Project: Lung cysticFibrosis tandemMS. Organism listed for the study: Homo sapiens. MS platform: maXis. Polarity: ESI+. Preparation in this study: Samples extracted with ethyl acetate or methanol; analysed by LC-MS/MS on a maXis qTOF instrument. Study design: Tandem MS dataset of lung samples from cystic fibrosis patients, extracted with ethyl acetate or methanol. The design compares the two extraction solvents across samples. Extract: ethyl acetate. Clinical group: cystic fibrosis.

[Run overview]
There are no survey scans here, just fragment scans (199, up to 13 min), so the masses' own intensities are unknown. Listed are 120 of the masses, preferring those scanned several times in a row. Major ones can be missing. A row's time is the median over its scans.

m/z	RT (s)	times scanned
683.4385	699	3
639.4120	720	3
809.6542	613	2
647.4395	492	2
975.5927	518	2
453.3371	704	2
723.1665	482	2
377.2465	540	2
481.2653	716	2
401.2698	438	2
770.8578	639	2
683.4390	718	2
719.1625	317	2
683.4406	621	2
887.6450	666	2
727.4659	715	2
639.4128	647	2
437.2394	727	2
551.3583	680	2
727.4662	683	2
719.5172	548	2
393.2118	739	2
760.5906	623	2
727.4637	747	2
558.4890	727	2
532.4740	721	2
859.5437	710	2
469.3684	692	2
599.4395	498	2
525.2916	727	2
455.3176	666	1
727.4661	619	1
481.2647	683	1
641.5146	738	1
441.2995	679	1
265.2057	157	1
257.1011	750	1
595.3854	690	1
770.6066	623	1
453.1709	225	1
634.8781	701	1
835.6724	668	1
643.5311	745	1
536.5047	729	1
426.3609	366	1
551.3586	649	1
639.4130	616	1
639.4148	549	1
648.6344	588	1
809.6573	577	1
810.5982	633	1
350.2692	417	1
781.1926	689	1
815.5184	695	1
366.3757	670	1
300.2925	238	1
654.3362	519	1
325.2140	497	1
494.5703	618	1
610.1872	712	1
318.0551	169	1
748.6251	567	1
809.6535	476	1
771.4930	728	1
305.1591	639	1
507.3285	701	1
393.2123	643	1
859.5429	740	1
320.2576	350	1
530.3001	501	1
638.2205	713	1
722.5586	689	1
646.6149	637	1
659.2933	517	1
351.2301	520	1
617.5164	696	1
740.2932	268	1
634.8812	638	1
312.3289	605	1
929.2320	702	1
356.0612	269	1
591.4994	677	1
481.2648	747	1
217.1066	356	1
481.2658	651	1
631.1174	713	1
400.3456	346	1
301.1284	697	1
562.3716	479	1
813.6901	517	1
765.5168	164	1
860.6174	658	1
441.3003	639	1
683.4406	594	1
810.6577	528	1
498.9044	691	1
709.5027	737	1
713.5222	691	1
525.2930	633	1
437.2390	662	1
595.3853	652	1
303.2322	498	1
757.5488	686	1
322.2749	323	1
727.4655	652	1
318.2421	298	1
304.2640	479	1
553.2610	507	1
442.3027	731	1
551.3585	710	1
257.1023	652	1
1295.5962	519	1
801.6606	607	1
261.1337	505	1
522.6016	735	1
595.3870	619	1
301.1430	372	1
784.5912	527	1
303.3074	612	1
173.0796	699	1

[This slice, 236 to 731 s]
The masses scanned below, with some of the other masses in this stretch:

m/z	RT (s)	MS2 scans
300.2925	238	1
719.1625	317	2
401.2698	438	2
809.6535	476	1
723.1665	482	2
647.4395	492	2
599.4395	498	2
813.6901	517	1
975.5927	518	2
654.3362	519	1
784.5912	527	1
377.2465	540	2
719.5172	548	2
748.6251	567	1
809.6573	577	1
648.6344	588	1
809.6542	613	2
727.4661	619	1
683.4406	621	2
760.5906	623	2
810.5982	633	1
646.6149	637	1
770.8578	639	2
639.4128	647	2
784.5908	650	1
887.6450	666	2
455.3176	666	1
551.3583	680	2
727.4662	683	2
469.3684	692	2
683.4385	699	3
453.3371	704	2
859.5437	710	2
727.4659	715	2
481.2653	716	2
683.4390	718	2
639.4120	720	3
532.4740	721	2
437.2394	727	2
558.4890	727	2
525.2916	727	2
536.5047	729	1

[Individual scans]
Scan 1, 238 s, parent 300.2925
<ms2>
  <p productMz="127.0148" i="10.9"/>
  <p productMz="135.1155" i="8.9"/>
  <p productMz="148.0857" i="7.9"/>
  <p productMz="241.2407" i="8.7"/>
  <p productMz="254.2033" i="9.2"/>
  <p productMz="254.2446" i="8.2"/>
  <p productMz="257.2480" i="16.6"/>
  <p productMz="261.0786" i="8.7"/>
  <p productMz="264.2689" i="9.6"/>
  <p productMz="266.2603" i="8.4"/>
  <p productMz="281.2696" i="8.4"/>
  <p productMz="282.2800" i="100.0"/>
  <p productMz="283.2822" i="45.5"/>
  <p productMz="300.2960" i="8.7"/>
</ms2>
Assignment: The ion is C18H38NO2+. Confidence 0.98.
Fragment ions: 135.1155 C10H15+ | 257.2480 C16H33O2+ | 264.2689 C18H34N+ | 282.2800 C18H36NO+

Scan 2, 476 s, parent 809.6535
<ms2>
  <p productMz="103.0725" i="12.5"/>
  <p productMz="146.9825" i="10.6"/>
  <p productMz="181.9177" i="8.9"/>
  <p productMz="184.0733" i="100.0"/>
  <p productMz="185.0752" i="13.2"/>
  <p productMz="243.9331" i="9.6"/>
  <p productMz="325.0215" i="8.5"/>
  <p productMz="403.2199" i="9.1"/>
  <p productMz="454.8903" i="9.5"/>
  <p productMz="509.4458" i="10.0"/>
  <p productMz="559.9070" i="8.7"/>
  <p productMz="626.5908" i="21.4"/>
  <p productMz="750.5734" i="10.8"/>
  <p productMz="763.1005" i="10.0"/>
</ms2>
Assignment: C47H90N2O6P+; most likely C47H89N2O6P as [M+H]+. No structure assigned. Confidence 0.75.
Fragment ions: 184.0733 C5H15NO4P+ | 750.5734 C44H81NO6P+

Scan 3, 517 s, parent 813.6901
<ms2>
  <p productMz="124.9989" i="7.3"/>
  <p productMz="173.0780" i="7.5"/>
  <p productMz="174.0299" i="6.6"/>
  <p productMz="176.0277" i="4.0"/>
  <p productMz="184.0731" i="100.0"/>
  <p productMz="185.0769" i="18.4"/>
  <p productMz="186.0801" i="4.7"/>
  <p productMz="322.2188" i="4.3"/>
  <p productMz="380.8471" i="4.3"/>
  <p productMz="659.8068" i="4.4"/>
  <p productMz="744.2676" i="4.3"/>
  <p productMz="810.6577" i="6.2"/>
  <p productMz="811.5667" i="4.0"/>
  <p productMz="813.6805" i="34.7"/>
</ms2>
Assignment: C47H94N2O6P+; most likely C47H93N2O6P as [M+H]+. No structure assigned. Confidence 0.75.
Fragment ions: 174.0299 C6H9NO3P+ | 184.0731 C5H15NO4P+ | 322.2188 C22H28NO+ | 813.6805 C47H94N2O6P+ (precursor)

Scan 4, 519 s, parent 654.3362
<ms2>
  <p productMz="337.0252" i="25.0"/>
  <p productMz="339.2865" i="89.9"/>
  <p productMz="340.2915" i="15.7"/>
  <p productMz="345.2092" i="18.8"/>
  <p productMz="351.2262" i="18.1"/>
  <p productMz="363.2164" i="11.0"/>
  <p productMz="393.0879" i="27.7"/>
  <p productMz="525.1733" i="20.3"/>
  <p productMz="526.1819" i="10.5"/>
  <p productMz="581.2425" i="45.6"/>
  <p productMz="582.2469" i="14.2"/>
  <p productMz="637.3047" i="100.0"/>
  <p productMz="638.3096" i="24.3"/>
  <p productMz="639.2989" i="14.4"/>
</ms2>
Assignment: Tentative composition C33H54NO8P2+. The call may need more than this one scan. Confidence 0.53.
Chance of each structure for C33H50O8P2 [M+NH4]+: CC(C)(C)c1ccc(OP2(=O)OCC3(CO2)COP(=O)(Oc2ccc(C(C)(C)C)cc2C(C)(C)C)OC3)c(C(C)(C)C)c1: 0.25 | none of these: 0.75
Fragment ions: 339.2865 C21H39O3+ | 363.2164 C21H31O5+ | 393.0879 C15H23O8P2+ | 581.2425 C29H43O8P2+ | 637.3047 C33H51O8P2+

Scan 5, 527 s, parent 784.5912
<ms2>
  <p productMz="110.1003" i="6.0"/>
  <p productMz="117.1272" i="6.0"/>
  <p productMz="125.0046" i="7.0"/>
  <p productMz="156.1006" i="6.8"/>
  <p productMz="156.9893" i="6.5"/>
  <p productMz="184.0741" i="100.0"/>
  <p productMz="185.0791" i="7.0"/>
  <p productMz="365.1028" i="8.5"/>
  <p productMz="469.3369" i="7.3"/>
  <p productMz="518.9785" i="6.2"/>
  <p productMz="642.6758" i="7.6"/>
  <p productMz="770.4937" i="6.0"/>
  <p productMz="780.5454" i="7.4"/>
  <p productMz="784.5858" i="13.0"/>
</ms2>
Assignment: C44H83NO8P+; most likely C44H82NO8P as [M+H]+. No structure assigned. Confidence 0.83. Likely class: Glycerophospholipids.
Fragment ions: 117.1272 C7H17O+ | 156.1006 C8H14NO2+ | 156.9893 C2H6O6P+ | 784.5858 C44H83NO8P+ (precursor)

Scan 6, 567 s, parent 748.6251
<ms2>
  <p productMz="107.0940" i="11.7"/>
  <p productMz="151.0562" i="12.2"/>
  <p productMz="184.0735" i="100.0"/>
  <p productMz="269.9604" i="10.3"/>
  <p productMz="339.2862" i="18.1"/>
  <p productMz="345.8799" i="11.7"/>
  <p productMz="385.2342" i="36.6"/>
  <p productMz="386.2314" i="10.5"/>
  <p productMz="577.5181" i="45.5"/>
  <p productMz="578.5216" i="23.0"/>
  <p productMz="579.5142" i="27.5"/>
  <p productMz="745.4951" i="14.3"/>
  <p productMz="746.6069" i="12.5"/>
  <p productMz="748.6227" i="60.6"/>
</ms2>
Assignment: Tentatively the lipid PC O-34:0 (C42H86NO7P, [M+H]+). Confidence 0.58.
Fragment ions: 184.0735 C5H15NO4P+ | 339.2862 C21H39O3+ | 578.5216 C33H73NO4P+ | 579.5142 C33H72O5P+ | 748.6227 C42H87NO7P+ (precursor)

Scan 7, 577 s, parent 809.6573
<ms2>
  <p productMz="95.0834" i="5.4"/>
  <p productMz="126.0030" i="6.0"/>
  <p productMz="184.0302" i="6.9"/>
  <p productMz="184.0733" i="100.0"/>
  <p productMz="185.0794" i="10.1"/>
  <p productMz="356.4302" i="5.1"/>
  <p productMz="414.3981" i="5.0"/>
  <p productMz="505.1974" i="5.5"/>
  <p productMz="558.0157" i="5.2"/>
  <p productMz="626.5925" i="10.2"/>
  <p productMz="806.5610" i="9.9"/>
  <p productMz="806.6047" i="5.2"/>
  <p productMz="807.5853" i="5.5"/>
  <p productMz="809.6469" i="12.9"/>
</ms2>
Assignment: Tentatively the lipid SM 42:4;O2 (C47H89N2O6P, [M+H]+). Confidence 0.58.
Fragment ions: 184.0733 C5H15NO4P+ | 809.6469 C47H90N2O6P+ (precursor)

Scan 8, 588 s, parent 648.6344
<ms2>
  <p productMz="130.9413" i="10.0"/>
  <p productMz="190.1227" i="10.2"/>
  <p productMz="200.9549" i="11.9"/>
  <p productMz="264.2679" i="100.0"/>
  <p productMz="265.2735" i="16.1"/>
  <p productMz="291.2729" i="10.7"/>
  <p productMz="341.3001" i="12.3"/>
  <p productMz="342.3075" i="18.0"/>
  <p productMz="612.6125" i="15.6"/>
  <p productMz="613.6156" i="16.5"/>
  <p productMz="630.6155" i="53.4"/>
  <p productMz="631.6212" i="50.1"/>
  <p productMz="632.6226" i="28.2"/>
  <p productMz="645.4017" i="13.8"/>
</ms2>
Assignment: Tentative composition C42H82NO3+. Confidence 0.83.
Fragment ions: 190.1227 C12H16NO+ | 264.2679 C18H34N+ | 612.6125 C42H78NO+ | 630.6155 C42H80NO2+

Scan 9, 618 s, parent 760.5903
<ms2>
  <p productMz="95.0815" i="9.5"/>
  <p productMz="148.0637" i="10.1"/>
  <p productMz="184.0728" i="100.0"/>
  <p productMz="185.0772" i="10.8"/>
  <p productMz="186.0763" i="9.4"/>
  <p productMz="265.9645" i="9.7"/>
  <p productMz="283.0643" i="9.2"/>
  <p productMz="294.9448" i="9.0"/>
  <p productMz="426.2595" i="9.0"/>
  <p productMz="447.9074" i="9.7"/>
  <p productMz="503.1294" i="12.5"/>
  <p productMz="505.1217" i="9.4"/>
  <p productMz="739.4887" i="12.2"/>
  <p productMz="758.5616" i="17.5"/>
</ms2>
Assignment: C42H83NO8P+; most likely C42H82NO8P as [M+H]+. No structure assigned. Confidence 0.75.
Fragment ions: 184.0728 C5H15NO4P+ | 426.2595 C19H41NO7P+

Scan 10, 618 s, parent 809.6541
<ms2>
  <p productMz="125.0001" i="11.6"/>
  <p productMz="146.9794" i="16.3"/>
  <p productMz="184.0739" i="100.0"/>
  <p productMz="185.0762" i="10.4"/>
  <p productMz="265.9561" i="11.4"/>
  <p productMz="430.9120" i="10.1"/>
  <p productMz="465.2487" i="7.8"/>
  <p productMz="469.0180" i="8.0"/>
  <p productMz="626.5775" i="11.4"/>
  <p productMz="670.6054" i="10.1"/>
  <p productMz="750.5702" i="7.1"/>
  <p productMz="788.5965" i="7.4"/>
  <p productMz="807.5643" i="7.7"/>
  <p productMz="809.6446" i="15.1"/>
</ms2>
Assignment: C47H90N2O6P+; most likely C47H89N2O6P as [M+H]+. No structure assigned. Confidence 0.75.
Fragment ions: 125.0001 C2H6O4P+ | 809.6446 C47H90N2O6P+ (precursor)

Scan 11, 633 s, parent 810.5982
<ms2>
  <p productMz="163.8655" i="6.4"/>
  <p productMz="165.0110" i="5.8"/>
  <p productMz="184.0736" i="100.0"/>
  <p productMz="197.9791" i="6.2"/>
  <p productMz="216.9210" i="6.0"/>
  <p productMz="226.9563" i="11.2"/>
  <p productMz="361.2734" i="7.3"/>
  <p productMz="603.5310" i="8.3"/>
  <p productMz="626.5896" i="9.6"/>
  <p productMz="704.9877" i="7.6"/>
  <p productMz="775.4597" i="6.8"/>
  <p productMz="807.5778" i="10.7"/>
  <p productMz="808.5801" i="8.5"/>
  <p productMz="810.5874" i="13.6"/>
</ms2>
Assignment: Likely the lipid PC 38:4 (C46H84NO8P, [M+H]+). Confidence 0.78.
Fragment ions: 184.0736 C5H15NO4P+ | 197.9791 C3H5NO7P+ | 361.2734 C23H37O3+ | 626.5896 C42H76NO2+

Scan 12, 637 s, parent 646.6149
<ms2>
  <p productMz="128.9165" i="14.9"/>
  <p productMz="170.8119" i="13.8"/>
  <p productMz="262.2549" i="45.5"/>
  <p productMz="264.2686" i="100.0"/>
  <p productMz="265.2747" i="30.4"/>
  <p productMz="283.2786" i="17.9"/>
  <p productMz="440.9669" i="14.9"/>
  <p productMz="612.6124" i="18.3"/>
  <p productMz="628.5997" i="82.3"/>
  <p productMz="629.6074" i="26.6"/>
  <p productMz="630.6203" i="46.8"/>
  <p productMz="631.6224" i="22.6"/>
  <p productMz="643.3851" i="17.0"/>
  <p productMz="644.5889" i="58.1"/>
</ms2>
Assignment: Likely the lipid Cer 42:3;O2 (C42H79NO3, [M+H]+).

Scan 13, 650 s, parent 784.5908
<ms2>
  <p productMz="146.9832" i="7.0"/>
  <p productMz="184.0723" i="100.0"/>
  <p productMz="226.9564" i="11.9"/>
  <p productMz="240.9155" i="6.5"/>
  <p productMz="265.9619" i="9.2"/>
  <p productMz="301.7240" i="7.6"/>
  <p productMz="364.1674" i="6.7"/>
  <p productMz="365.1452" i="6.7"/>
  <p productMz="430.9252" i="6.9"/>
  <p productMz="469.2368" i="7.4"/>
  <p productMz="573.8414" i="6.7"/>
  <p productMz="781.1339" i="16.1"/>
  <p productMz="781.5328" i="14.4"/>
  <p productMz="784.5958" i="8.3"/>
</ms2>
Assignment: Tentative composition C44H83NO8P+. Confidence 0.58.
Fragment ions: 146.9832 C4H4O4P+ | 184.0723 C5H15NO4P+

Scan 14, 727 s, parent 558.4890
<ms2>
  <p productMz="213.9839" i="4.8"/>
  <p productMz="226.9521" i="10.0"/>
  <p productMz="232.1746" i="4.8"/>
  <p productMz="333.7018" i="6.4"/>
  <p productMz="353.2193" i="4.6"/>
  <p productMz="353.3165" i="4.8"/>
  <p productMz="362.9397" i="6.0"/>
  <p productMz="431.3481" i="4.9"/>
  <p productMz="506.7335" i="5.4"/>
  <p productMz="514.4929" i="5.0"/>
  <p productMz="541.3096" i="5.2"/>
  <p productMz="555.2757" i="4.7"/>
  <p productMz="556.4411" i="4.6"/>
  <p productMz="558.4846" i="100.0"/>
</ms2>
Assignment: The ion is C34H65NNaO3+. This ion alone may not settle the call.

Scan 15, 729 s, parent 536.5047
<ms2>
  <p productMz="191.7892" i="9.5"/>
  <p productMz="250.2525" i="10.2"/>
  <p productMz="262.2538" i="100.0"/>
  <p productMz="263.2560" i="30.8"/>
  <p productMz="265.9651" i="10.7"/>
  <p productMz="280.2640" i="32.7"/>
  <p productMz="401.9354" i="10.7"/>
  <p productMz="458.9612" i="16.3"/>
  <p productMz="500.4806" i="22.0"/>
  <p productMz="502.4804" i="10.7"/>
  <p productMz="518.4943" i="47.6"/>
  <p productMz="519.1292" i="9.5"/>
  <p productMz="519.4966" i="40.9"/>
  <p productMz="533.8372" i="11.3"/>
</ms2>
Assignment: C34H66NO3+; most likely C34H65NO3 as [M+H]+. No structure assigned. Confidence 0.85.
Fragment ions: 250.2525 C17H32N+ | 262.2538 C18H32N+ | 280.2640 C18H34NO+ | 500.4806 C34H62NO+ | 518.4943 C34H64NO2+

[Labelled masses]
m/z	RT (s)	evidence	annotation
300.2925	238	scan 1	C18H38NO2+
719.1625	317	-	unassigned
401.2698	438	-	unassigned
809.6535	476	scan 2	probably C47H89N2O6P [M+H]+
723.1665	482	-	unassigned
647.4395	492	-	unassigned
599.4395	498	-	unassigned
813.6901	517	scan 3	probably C47H93N2O6P [M+H]+
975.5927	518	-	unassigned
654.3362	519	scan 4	tentatively C33H54NO8P2+
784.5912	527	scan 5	probably C44H82NO8P [M+H]+
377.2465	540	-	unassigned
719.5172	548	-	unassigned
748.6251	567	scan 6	tentatively PC O-34:0, C42H86NO7P [M+H]+
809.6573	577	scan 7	tentatively SM 42:4;O2, C47H89N2O6P [M+H]+
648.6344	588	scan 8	tentatively C42H82NO3+
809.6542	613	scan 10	probably C47H89N2O6P [M+H]+
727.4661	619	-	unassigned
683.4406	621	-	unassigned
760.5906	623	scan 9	probably C42H82NO8P [M+H]+
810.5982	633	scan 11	likely PC 38:4, C46H84NO8P [M+H]+
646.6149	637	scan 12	likely Cer 42:3;O2, C42H79NO3 [M+H]+
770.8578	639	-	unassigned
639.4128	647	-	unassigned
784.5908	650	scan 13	tentatively C44H83NO8P+
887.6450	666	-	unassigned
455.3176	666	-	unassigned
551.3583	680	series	likely a PEG-type polymer or detergent, in a series 44.026 Da apart in neutral mass
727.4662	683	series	likely a PEG-type polymer or detergent, in a series 44.026 Da apart in neutral mass
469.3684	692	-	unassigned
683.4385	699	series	likely a PEG-type polymer or detergent, in a series 44.026 Da apart in neutral mass
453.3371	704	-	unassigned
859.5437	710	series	likely a PEG-type polymer or detergent, in a series 44.026 Da apart in neutral mass
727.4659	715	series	likely a PEG-type polymer or detergent, in a series 44.026 Da apart in neutral mass
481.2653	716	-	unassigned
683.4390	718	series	likely a PEG-type polymer or detergent, in a series 44.026 Da apart in neutral mass
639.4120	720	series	likely a PEG-type polymer or detergent, in a series 44.026 Da apart in neutral mass
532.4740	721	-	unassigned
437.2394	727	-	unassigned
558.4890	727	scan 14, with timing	probably [M+Na]+ of the molecule that gives 536.5047 (C34H65NO3)
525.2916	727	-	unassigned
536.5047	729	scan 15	probably C34H65NO3 [M+H]+

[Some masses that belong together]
- At 729 s, 2 masses probably come from one molecule, C34H65NO3: 536.5047 [M+H]+ and 558.4890 [M+Na]+.